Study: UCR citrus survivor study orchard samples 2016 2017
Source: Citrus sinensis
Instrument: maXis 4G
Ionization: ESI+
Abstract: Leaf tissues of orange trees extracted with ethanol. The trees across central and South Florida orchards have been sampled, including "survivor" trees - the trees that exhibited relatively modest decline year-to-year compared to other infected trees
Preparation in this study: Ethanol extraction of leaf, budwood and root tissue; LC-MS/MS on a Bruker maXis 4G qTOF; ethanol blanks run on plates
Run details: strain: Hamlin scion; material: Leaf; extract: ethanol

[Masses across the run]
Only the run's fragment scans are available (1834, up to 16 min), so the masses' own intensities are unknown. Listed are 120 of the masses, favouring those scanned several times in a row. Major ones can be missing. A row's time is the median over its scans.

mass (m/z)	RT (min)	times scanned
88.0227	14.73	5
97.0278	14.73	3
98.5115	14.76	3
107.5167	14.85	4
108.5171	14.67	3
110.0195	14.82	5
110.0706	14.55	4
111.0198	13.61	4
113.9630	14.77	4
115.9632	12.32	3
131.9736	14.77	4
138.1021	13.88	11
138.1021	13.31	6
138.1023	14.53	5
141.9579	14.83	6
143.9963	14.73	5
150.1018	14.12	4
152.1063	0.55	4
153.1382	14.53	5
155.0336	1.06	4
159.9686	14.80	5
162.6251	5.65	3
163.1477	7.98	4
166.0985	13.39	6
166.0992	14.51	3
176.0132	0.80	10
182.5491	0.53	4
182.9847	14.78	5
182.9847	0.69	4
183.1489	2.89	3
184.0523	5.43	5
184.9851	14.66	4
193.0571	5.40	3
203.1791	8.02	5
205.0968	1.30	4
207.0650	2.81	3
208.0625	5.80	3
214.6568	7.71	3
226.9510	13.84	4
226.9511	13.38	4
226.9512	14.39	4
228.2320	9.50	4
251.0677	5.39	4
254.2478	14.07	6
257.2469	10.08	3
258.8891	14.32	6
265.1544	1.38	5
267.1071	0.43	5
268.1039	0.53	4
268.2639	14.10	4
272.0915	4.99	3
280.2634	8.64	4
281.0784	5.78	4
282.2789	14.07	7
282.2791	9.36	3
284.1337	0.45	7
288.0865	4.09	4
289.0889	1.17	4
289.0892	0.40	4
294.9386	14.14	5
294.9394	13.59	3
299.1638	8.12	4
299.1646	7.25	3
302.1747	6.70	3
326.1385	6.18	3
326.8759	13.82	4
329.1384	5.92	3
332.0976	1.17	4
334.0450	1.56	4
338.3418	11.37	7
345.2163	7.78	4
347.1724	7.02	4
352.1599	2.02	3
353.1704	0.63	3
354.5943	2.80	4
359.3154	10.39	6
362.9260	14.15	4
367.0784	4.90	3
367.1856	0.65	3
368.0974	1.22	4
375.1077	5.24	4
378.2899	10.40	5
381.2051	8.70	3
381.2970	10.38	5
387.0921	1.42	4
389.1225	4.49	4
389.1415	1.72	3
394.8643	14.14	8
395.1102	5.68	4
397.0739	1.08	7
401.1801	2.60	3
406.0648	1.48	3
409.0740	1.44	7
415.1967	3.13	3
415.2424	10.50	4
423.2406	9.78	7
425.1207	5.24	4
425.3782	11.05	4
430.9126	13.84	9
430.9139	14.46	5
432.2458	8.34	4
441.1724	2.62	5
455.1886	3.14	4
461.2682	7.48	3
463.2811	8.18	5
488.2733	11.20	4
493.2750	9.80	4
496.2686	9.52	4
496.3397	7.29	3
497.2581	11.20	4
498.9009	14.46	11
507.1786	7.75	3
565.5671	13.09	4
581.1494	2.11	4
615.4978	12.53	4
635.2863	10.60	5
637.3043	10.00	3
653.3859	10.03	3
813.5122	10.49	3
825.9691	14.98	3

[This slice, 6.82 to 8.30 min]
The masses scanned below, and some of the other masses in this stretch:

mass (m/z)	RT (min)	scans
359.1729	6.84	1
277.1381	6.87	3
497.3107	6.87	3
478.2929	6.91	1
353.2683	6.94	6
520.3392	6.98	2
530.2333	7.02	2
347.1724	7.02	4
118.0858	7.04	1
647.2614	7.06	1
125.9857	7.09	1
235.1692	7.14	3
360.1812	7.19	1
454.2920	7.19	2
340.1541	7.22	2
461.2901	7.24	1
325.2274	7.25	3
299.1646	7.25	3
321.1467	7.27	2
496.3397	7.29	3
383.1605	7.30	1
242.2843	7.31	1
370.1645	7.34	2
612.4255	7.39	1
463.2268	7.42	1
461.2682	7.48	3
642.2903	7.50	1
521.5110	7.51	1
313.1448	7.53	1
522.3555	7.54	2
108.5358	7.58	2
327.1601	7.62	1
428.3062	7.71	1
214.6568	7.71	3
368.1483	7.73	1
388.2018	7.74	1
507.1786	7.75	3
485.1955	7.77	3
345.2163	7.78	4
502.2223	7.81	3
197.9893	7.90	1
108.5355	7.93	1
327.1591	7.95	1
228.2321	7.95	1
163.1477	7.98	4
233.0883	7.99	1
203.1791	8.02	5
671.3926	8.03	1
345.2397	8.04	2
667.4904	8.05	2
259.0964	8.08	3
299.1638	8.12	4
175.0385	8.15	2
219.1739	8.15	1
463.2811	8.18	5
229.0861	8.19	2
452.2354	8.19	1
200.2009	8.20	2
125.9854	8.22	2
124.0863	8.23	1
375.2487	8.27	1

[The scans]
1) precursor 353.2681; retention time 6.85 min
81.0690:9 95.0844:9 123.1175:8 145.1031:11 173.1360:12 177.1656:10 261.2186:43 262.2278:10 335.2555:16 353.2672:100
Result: The ion is C21H37O4+.

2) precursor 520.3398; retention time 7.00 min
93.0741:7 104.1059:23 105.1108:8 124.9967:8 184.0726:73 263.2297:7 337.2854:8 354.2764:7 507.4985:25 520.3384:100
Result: LPC 18:2, C26H50NO7P, [M+H]+; lysophosphatidylcholine by its class-specific fragments. Double-bond position and branching are not determined.
Peak assignments:
  m/z 104.1059 C5H14NO+
  m/z 184.0726 C5H15NO4P+
  m/z 337.2854 C18H42O3P+
  m/z 520.3384 C26H51NO7P+ precursor

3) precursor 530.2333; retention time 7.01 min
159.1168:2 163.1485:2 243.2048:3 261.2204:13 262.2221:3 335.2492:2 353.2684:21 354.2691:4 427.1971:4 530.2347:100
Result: Low-mass fragments fit 163.1485 C12H19+, 159.1168 C12H15+. Formula: undetermined. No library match.

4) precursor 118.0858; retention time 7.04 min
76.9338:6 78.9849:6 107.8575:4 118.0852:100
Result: Best ion formula, uncertain: C5H12NO2+.

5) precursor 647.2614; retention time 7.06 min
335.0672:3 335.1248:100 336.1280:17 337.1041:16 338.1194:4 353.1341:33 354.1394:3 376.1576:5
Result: The ion is C38H40NaO8+. Estimated probability 0.97. Likely class: Coumarins and derivatives.
Peak assignments:
  m/z 335.1248 C19H20NaO4+
  m/z 337.1041 C18H18NaO5+
  m/z 353.1341 C19H22NaO5+

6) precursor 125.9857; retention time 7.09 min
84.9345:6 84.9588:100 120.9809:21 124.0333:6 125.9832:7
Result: Probably not a sample metabolite as such: calcium adduct ion, CaC3H4NO2+. A better scan would help confirm this. Estimated probability 0.85.

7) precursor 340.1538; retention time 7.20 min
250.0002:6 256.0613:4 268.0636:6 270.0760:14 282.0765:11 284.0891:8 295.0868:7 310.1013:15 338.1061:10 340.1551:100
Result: C20H22NO4+; most likely C20H21NO4 as [M+H]+. No structure assigned.

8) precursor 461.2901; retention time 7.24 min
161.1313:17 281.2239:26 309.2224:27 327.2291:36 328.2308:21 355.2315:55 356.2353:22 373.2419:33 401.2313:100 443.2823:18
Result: Best ion formula, uncertain: C27H41O6+.

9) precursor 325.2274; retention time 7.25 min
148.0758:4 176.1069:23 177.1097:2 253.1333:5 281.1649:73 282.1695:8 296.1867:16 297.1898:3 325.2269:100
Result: The ion is C21H29N2O+. Estimated probability 1.00. Likely class: Benzene and substituted derivatives.
Peak assignments:
  m/z 148.0758 C9H10NO+
  m/z 176.1069 C11H14NO+
  m/z 253.1333 C16H17N2O+
  m/z 281.1649 C18H21N2O+
  m/z 296.1867 C19H24N2O+•
  m/z 325.2269 C21H29N2O+ precursor

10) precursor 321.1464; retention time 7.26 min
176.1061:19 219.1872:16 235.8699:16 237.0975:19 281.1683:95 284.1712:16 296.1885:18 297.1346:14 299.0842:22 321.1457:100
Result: Best ion formula, uncertain: C19H22NaO3+. Another ion of the same compound would help confirm this. Some main peaks are unassigned, so the spectrum may be mixed.

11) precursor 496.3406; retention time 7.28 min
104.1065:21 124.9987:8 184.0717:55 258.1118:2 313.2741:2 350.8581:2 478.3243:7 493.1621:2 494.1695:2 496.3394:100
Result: LPC 16:0, C24H50NO7P, [M+H]+; lysophosphatidylcholine by its class-specific fragments.
Peak assignments:
  m/z 104.1065 C5H14NO+
  m/z 124.9987 C2H6O4P+
  m/z 313.2741 C19H37O3+
  m/z 496.3394 C24H51NO7P+ precursor

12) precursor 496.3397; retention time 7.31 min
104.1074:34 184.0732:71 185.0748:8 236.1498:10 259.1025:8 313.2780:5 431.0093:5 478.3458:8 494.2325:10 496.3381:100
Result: lysophosphatidylcholine; LPC 16:0; C24H50NO7P; [M+H]+.
Peak assignments:
  m/z 104.1074 C5H14NO+
  m/z 184.0732 C5H15NO4P+
  m/z 496.3381 C24H51NO7P+ precursor

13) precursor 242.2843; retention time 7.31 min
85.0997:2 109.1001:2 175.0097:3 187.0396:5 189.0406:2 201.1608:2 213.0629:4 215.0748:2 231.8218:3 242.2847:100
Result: Best ion formula, uncertain: C16H36N+.

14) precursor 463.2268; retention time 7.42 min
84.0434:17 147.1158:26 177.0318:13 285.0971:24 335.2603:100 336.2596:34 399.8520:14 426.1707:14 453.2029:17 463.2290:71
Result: Low-mass fragments fit 147.1158 C11H15+, 84.0434 C4H6NO+. Commonly read as 84.0434 (glutamate or glutamine fragment), though other structures fit. Formula: undetermined. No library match.

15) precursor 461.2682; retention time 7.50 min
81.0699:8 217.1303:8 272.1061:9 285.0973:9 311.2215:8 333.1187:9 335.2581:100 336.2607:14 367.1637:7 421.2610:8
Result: C23H42O7P+; most likely C23H41O7P as [M+H]+. No structure assigned. A better scan would help confirm this. Estimated probability 0.71.
Peak assignments:
  m/z 81.0699 C6H9+
  m/z 311.2215 C18H31O4+
  m/z 335.2581 C21H35O3+
Ranked candidates for C23H41O7P [M+H]+:
  0.28 CCC=CCC=CCC=CCCCCCCCC(=O)OCC(O)COP(=O)(O)OCC
  0.16 CCCCCC=CCC=CCC=CCCCCC(=O)OCC(O)COP(=O)(O)OCC
  0.56 none of these

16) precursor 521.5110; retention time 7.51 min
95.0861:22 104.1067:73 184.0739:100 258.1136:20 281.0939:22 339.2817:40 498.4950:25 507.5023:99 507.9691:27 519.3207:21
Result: Low-mass fragments fit 104.1067 C5H14NO+, 95.0861 C7H11+. Commonly read as 104.1067 (choline), though other structures fit. Formula: undetermined. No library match.

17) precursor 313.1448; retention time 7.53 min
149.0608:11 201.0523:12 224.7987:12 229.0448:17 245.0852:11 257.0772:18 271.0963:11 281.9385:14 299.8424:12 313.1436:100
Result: The ion is C19H21O4+. A better scan would help confirm this.

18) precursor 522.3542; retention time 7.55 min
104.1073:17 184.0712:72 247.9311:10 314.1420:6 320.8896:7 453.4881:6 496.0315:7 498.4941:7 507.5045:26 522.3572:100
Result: The ion is C26H53NO7P+.

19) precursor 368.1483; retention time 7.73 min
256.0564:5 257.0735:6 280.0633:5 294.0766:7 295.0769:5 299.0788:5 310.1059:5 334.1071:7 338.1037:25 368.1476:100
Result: Best ion formula, uncertain: C21H22NO5+.

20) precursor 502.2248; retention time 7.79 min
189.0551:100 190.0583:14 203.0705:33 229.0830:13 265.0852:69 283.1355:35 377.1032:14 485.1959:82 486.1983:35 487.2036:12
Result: The ion is C30H32NO6+. Estimated probability 1.00. Likely class: Coumarins and derivatives.
Peak assignments:
  m/z 189.0551 C11H9O3+
  m/z 203.0705 C12H11O3+
  m/z 265.0852 C17H13O3+
  m/z 283.1355 C21H17N+•
  m/z 485.1959 C30H29O6+

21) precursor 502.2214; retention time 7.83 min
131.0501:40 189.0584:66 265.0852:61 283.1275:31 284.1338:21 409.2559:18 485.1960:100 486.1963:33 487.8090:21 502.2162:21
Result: Best ion formula, uncertain: C30H32NO6+. Some main peaks are unassigned, so the spectrum may be mixed.

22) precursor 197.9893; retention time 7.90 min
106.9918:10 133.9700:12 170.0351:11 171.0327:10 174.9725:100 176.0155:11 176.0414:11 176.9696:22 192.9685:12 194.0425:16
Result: Reads as inorganic or metal-containing ion. A better scan would help confirm this. Estimated probability 0.78.

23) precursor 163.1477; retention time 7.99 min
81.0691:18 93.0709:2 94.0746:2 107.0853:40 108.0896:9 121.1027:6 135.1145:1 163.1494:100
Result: Losses from the precursor: C4H8 to 107.0853. Tentative formulas, best first: C12H19+ 0.83. If C12H19+: assigned product ions: 107.0853 C8H11+, 81.0691 C6H9+. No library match.

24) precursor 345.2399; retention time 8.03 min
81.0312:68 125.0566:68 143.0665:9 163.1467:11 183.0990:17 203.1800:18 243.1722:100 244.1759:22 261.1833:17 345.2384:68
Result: C20H34NaO3+; most likely C20H34O3 as [M+Na]+. No structure assigned. Estimated probability 0.83.
Peak assignments:
  m/z 81.0312 C3H6NaO+
  m/z 125.0566 C5H10NaO2+
  m/z 143.0665 C5H12NaO3+
  m/z 163.1467 C12H19+
  m/z 183.0990 C8H16NaO3+
  m/z 243.1722 C15H24NaO+
  m/z 261.1833 C17H25O2+
  m/z 345.2384 C20H34NaO3+ precursor
Ranked candidates for C20H34O3 [M+Na]+:
  0.11 CC(C)CC(=O)OC1CC2(C)OC(C)(C)C1CC1C(C)CCC12
  0.05 CC1=CCC2(C)CCC(O)(C(C)C)C2C(OC(=O)CC(C)C)C1
  0.04 CCC(C)C(=O)OC(C)(C)C12CC3CC(C1)C(C(C)(C)O)(C3)C2
  0.80 none of these

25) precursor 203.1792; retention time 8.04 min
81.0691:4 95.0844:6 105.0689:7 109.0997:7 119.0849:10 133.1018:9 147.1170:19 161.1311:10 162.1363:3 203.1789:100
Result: C15H23+; most likely C15H24O as [M+H-H2O]+. No structure assigned. A better scan would help confirm this. Estimated probability 0.78.
Peak assignments:
  m/z 81.0691 C6H9+
  m/z 95.0844 C7H11+
  m/z 105.0689 C8H9+
  m/z 119.0849 C9H11+
  m/z 147.1170 C11H15+
  m/z 161.1311 C12H17+
  m/z 203.1789 C15H23+ precursor
Ranked candidates for C15H24O [M+H-H2O]+:
  0.15 CC1=C2C=C(C(C)C)CCC2(C)C(O)CC1
  0.10 CC(C)C1=CC2=C(CCC2(C)O)C(C)CC1
  0.75 none of these

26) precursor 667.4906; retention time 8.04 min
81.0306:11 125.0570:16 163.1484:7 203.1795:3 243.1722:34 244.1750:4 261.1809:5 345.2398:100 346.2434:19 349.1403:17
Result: Comes out with scan 24, and the two masses fit one molecule, C20H34O3, as [M+Na]+ there and [2M+Na]+ here. The ion is then C40H68NaO6+.
Peak assignments:
  m/z 81.0306 C3H6NaO+
  m/z 125.0570 C5H10NaO2+
  m/z 163.1484 C12H19+
  m/z 243.1722 C15H24NaO+
  m/z 261.1809 C15H26NaO2+

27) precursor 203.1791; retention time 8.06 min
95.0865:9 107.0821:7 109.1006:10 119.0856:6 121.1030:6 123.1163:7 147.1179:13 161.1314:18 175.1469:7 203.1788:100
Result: The ion is C15H23+.

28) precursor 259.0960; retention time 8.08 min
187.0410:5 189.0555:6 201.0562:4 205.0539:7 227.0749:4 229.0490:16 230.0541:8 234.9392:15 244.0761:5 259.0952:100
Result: Best ion formula, uncertain: C15H15O4+.

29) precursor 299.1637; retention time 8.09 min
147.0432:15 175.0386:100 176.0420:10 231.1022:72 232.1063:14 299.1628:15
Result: The ion is C19H23O3+. A better scan would help confirm this. Estimated probability 0.97.
Peak assignments:
  m/z 147.0432 C9H7O2+
  m/z 175.0386 C10H7O3+
  m/z 299.1628 C19H23O3+ precursor
Ranked candidates for C19H22O3 [M+H]+:
  0.29 8-(3',3'-dimethylallyl)-7-(3',3'-dimethylallyloxy)coumarin, CC(C)=CCOc1ccc2ccc(=O)oc2c1CC=C(C)C
  0.03 7-(3-methylbut-2-enoxy)-6-(3-methylbut-2-enyl)chromen-2-one, CC(C)=CCOc1cc2oc(=O)ccc2cc1CC=C(C)C
  0.68 none of these

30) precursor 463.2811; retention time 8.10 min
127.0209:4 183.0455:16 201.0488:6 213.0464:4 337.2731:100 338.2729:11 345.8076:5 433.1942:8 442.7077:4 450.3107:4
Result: Likely CCCCCC=CCC=CCCCCCCCC(=O)OCC(O)COP(=O)(O)OCC or a close isomer (C23H43O7P, [M+H]+). Estimated probability 0.72. Likely class: Glycerophospholipids.
Peak assignments:
  m/z 337.2731 C21H37O3+

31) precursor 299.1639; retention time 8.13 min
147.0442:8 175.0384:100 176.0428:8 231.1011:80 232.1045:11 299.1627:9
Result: C19H23O3+; most likely C19H22O3 as [M+H]+. No structure assigned. Estimated probability 0.97. Likely class: Coumarins and derivatives.
Peak assignments:
  m/z 147.0442 C9H7O2+
  m/z 175.0384 C10H7O3+
  m/z 231.1011 C14H15O3+
  m/z 299.1627 C19H23O3+ precursor
Ranked candidates for C19H22O3 [M+H]+:
  0.31 8-(3',3'-dimethylallyl)-7-(3',3'-dimethylallyloxy)coumarin, CC(C)=CCOc1ccc2ccc(=O)oc2c1CC=C(C)C
  0.04 7-(3-methylbut-2-enoxy)-6-(3-methylbut-2-enyl)chromen-2-one, CC(C)=CCOc1cc2oc(=O)ccc2cc1CC=C(C)C
  0.65 none of these

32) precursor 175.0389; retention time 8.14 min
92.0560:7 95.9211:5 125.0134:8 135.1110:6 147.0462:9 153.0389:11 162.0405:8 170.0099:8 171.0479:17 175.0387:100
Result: The ion is C10H7O3+. A better scan would help confirm this.

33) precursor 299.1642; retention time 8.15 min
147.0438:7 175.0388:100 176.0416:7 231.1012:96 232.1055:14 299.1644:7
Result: C19H23O3+; most likely C19H22O3 as [M+H]+. No structure assigned. Estimated probability 0.97. Likely class: Coumarins and derivatives.
Peak assignments:
  m/z 147.0438 C9H7O2+
  m/z 175.0388 C10H7O3+
  m/z 231.1012 C14H15O3+
  m/z 299.1644 C19H23O3+ precursor
Ranked candidates for C19H22O3 [M+H]+:
  0.31 8-(3',3'-dimethylallyl)-7-(3',3'-dimethylallyloxy)coumarin, CC(C)=CCOc1ccc2ccc(=O)oc2c1CC=C(C)C
  0.04 7-(3-methylbut-2-enoxy)-6-(3-methylbut-2-enyl)chromen-2-one, CC(C)=CCOc1cc2oc(=O)ccc2cc1CC=C(C)C
  0.65 none of these

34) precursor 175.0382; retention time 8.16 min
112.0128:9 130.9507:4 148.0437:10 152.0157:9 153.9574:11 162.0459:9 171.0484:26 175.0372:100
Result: Best ion formula, uncertain: C10H7O3+. A better scan would help confirm this.

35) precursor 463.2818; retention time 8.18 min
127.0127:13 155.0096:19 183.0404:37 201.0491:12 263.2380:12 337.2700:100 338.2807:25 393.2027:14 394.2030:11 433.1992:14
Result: Best ion formula, uncertain: C23H44O7P+.

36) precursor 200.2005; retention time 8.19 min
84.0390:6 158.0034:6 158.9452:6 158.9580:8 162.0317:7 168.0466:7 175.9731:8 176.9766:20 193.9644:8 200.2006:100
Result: Best ion formula, uncertain: C12H26NO+.

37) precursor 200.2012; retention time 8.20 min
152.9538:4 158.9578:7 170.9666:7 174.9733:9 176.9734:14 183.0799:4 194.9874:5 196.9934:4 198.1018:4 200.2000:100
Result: Best ion formula, uncertain: C12H26NO+. A better scan would help confirm this.

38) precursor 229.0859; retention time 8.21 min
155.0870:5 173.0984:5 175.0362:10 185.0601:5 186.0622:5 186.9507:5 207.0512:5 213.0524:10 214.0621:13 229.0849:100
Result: The ion is C14H13O3+.

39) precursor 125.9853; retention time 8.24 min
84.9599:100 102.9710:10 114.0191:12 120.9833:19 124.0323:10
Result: Probably not a sample metabolite as such: calcium adduct ion, CaC3H4NO2+. Estimated probability 0.89.

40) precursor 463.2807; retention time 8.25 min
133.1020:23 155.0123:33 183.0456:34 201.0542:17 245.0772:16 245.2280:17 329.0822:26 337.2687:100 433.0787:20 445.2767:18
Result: Best ion formula, uncertain: C23H44O7P+. A better scan would help confirm this.

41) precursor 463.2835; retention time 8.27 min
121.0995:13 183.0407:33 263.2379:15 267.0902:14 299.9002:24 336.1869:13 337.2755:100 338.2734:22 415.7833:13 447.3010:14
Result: Best ion formula, uncertain: C23H44O7P+. A better scan would help confirm this. Some main peaks are unassigned, so the spectrum may be mixed.

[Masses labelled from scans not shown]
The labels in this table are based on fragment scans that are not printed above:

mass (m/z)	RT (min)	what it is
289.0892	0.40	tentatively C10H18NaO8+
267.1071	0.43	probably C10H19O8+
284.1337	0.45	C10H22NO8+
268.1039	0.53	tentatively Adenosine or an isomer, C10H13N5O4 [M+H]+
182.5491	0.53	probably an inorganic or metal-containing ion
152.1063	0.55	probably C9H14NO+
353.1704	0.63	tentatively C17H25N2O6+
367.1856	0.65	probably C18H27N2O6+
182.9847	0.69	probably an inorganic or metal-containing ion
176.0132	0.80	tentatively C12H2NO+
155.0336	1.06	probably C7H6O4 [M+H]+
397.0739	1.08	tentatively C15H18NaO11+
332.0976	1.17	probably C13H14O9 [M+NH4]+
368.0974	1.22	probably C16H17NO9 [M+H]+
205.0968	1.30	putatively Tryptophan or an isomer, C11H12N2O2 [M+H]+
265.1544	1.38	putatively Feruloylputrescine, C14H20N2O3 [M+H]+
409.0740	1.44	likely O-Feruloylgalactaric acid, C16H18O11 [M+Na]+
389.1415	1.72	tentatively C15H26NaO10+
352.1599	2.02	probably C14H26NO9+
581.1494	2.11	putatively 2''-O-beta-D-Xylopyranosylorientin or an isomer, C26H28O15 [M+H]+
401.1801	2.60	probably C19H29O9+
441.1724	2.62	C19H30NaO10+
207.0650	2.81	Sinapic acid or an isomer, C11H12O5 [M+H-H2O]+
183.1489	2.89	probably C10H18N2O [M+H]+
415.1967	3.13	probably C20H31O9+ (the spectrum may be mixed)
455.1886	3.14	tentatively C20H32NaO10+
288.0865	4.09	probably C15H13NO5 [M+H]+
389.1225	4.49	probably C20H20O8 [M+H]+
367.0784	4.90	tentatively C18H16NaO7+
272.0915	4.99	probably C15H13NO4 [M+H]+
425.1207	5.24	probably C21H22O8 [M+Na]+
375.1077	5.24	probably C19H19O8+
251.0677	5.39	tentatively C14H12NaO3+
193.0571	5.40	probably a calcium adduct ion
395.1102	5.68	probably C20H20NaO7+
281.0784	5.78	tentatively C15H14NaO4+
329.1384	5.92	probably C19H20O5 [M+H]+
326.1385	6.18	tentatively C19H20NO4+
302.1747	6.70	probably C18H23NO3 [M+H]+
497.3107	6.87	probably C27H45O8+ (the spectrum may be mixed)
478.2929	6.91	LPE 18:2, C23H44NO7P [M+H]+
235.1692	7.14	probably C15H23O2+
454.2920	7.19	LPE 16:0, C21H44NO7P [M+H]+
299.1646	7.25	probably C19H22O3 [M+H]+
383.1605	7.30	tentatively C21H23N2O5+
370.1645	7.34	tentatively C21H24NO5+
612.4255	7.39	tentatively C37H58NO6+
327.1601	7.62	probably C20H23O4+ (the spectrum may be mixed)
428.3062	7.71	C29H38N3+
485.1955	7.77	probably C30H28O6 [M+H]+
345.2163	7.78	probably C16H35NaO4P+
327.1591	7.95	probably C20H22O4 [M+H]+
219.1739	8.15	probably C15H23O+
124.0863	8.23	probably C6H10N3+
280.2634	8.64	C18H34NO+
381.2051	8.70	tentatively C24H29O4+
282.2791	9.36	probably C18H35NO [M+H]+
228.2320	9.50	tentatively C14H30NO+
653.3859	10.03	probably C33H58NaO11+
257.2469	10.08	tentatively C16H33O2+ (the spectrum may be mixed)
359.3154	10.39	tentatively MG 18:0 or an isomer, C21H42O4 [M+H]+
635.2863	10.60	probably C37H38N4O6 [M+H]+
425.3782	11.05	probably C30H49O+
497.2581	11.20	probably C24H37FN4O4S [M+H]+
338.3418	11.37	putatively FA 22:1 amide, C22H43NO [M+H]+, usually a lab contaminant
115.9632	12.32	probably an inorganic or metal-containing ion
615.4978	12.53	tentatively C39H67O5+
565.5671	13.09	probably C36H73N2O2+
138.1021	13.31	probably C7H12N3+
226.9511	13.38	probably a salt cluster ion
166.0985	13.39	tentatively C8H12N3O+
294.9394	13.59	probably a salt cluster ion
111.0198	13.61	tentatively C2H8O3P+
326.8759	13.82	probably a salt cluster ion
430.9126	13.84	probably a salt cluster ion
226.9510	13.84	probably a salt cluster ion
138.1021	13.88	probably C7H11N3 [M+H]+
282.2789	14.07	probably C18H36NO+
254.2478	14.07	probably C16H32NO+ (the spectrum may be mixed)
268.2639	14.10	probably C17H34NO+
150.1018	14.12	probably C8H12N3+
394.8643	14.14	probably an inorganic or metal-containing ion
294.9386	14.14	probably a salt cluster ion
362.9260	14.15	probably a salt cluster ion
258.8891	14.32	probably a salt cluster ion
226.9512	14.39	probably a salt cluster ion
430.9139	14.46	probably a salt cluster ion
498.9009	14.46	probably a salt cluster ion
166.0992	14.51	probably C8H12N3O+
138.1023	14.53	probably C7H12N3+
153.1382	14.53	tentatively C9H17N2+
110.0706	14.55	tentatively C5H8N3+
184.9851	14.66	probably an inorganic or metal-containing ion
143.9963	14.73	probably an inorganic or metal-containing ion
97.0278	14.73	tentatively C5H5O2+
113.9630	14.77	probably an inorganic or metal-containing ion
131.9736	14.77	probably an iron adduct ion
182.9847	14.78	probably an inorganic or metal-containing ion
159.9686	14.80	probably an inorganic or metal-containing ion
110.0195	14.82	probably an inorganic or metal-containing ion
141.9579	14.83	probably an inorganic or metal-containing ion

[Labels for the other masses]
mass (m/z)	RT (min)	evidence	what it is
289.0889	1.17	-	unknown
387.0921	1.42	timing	probably [M+H]+ of the molecule that gives 409.0740 (likely O-Feruloylgalactaric acid)
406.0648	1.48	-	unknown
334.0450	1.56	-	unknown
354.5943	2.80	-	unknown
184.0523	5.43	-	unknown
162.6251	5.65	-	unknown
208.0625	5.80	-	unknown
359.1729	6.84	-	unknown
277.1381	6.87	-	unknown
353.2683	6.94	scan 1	probably C21H37O4+
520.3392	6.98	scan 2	LPC 18:2, C26H50NO7P [M+H]+
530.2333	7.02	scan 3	unknown
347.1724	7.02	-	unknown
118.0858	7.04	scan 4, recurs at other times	tentatively C5H12NO2+ (perhaps background, or a peak's tail)
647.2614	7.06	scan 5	C38H40NaO8+
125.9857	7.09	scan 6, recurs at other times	probably a calcium adduct ion (perhaps background, or a peak's tail)
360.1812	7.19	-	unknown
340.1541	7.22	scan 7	probably C20H21NO4 [M+H]+
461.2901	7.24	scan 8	tentatively C27H41O6+
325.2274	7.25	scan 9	C21H29N2O+
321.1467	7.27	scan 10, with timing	probably [M+Na]+ of the molecule that gives 299.1646 (C19H22O3)
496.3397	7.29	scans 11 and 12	LPC 16:0, C24H50NO7P [M+H]+
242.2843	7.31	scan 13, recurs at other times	tentatively C16H36N+ (perhaps background, or a peak's tail)
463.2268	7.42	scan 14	unknown
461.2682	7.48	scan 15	probably C23H41O7P [M+H]+
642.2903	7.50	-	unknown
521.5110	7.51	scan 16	unknown
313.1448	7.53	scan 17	probably C19H21O4+
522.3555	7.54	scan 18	probably C26H53NO7P+
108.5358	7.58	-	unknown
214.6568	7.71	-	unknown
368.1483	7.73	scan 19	tentatively C21H22NO5+
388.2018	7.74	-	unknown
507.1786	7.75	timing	probably [M+Na]+ of the molecule that gives 485.1955 (C30H28O6)
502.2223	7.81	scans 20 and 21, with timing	probably [M+NH4]+ of the molecule that gives 485.1955 (C30H28O6)
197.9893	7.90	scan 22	probably an inorganic or metal-containing ion
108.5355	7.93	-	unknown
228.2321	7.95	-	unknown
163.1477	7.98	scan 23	unknown
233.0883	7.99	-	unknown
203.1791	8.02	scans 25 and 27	probably C15H24O [M+H-H2O]+
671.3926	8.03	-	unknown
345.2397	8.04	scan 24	probably C20H34O3 [M+Na]+
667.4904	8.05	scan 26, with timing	probably [2M+Na]+ of the molecule that gives 345.2397 (C20H34O3)
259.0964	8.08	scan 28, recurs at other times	tentatively C15H15O4+ (perhaps background, or a peak's tail)
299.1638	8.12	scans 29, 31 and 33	probably C19H22O3 [M+H]+
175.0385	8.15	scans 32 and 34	probably C10H7O3+
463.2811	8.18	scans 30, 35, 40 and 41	likely CCCCCC=CCC=CCCCCCCCC(=O)OCC(O)COP(=O)(O)OCC or an isomer, C23H43O7P [M+H]+
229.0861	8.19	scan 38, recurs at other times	probably C14H13O3+ (perhaps background, or a peak's tail)
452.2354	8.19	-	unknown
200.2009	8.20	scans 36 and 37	tentatively C12H26NO+
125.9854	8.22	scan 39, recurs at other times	probably a calcium adduct ion (perhaps background, or a peak's tail)
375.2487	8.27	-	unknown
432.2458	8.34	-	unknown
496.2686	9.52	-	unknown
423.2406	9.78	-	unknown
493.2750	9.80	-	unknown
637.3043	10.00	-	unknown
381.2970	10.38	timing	probably [M+Na]+ of the molecule that gives 359.3154 (tentatively MG 18:0 or an isomer)
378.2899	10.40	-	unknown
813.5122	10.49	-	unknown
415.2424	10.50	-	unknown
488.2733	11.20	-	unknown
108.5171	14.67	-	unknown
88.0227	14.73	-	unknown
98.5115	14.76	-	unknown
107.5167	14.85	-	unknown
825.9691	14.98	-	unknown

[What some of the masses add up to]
- At 1.44 min, 2 masses probably come from one molecule, likely O-Feruloylgalactaric acid (C16H18O11): 409.0740 [M+Na]+ and 387.0921 [M+H]+.
- At 7.25 min, 2 masses probably come from one molecule, C19H22O3: 299.1646 [M+H]+ and 321.1467 [M+Na]+.
- At 7.77 min, 3 masses probably come from one molecule, C30H28O6: 485.1955 [M+H]+, 507.1786 [M+Na]+ and 502.2223 [M+NH4]+.
- At 8.04 min, 2 masses probably come from one molecule, C20H34O3: 345.2397 [M+Na]+ and 667.4904 [2M+Na]+.
- At 10.39 min, 2 masses probably come from one molecule, tentatively MG 18:0 or an isomer (C21H42O4): 359.3154 [M+H]+ and 381.2970 [M+Na]+.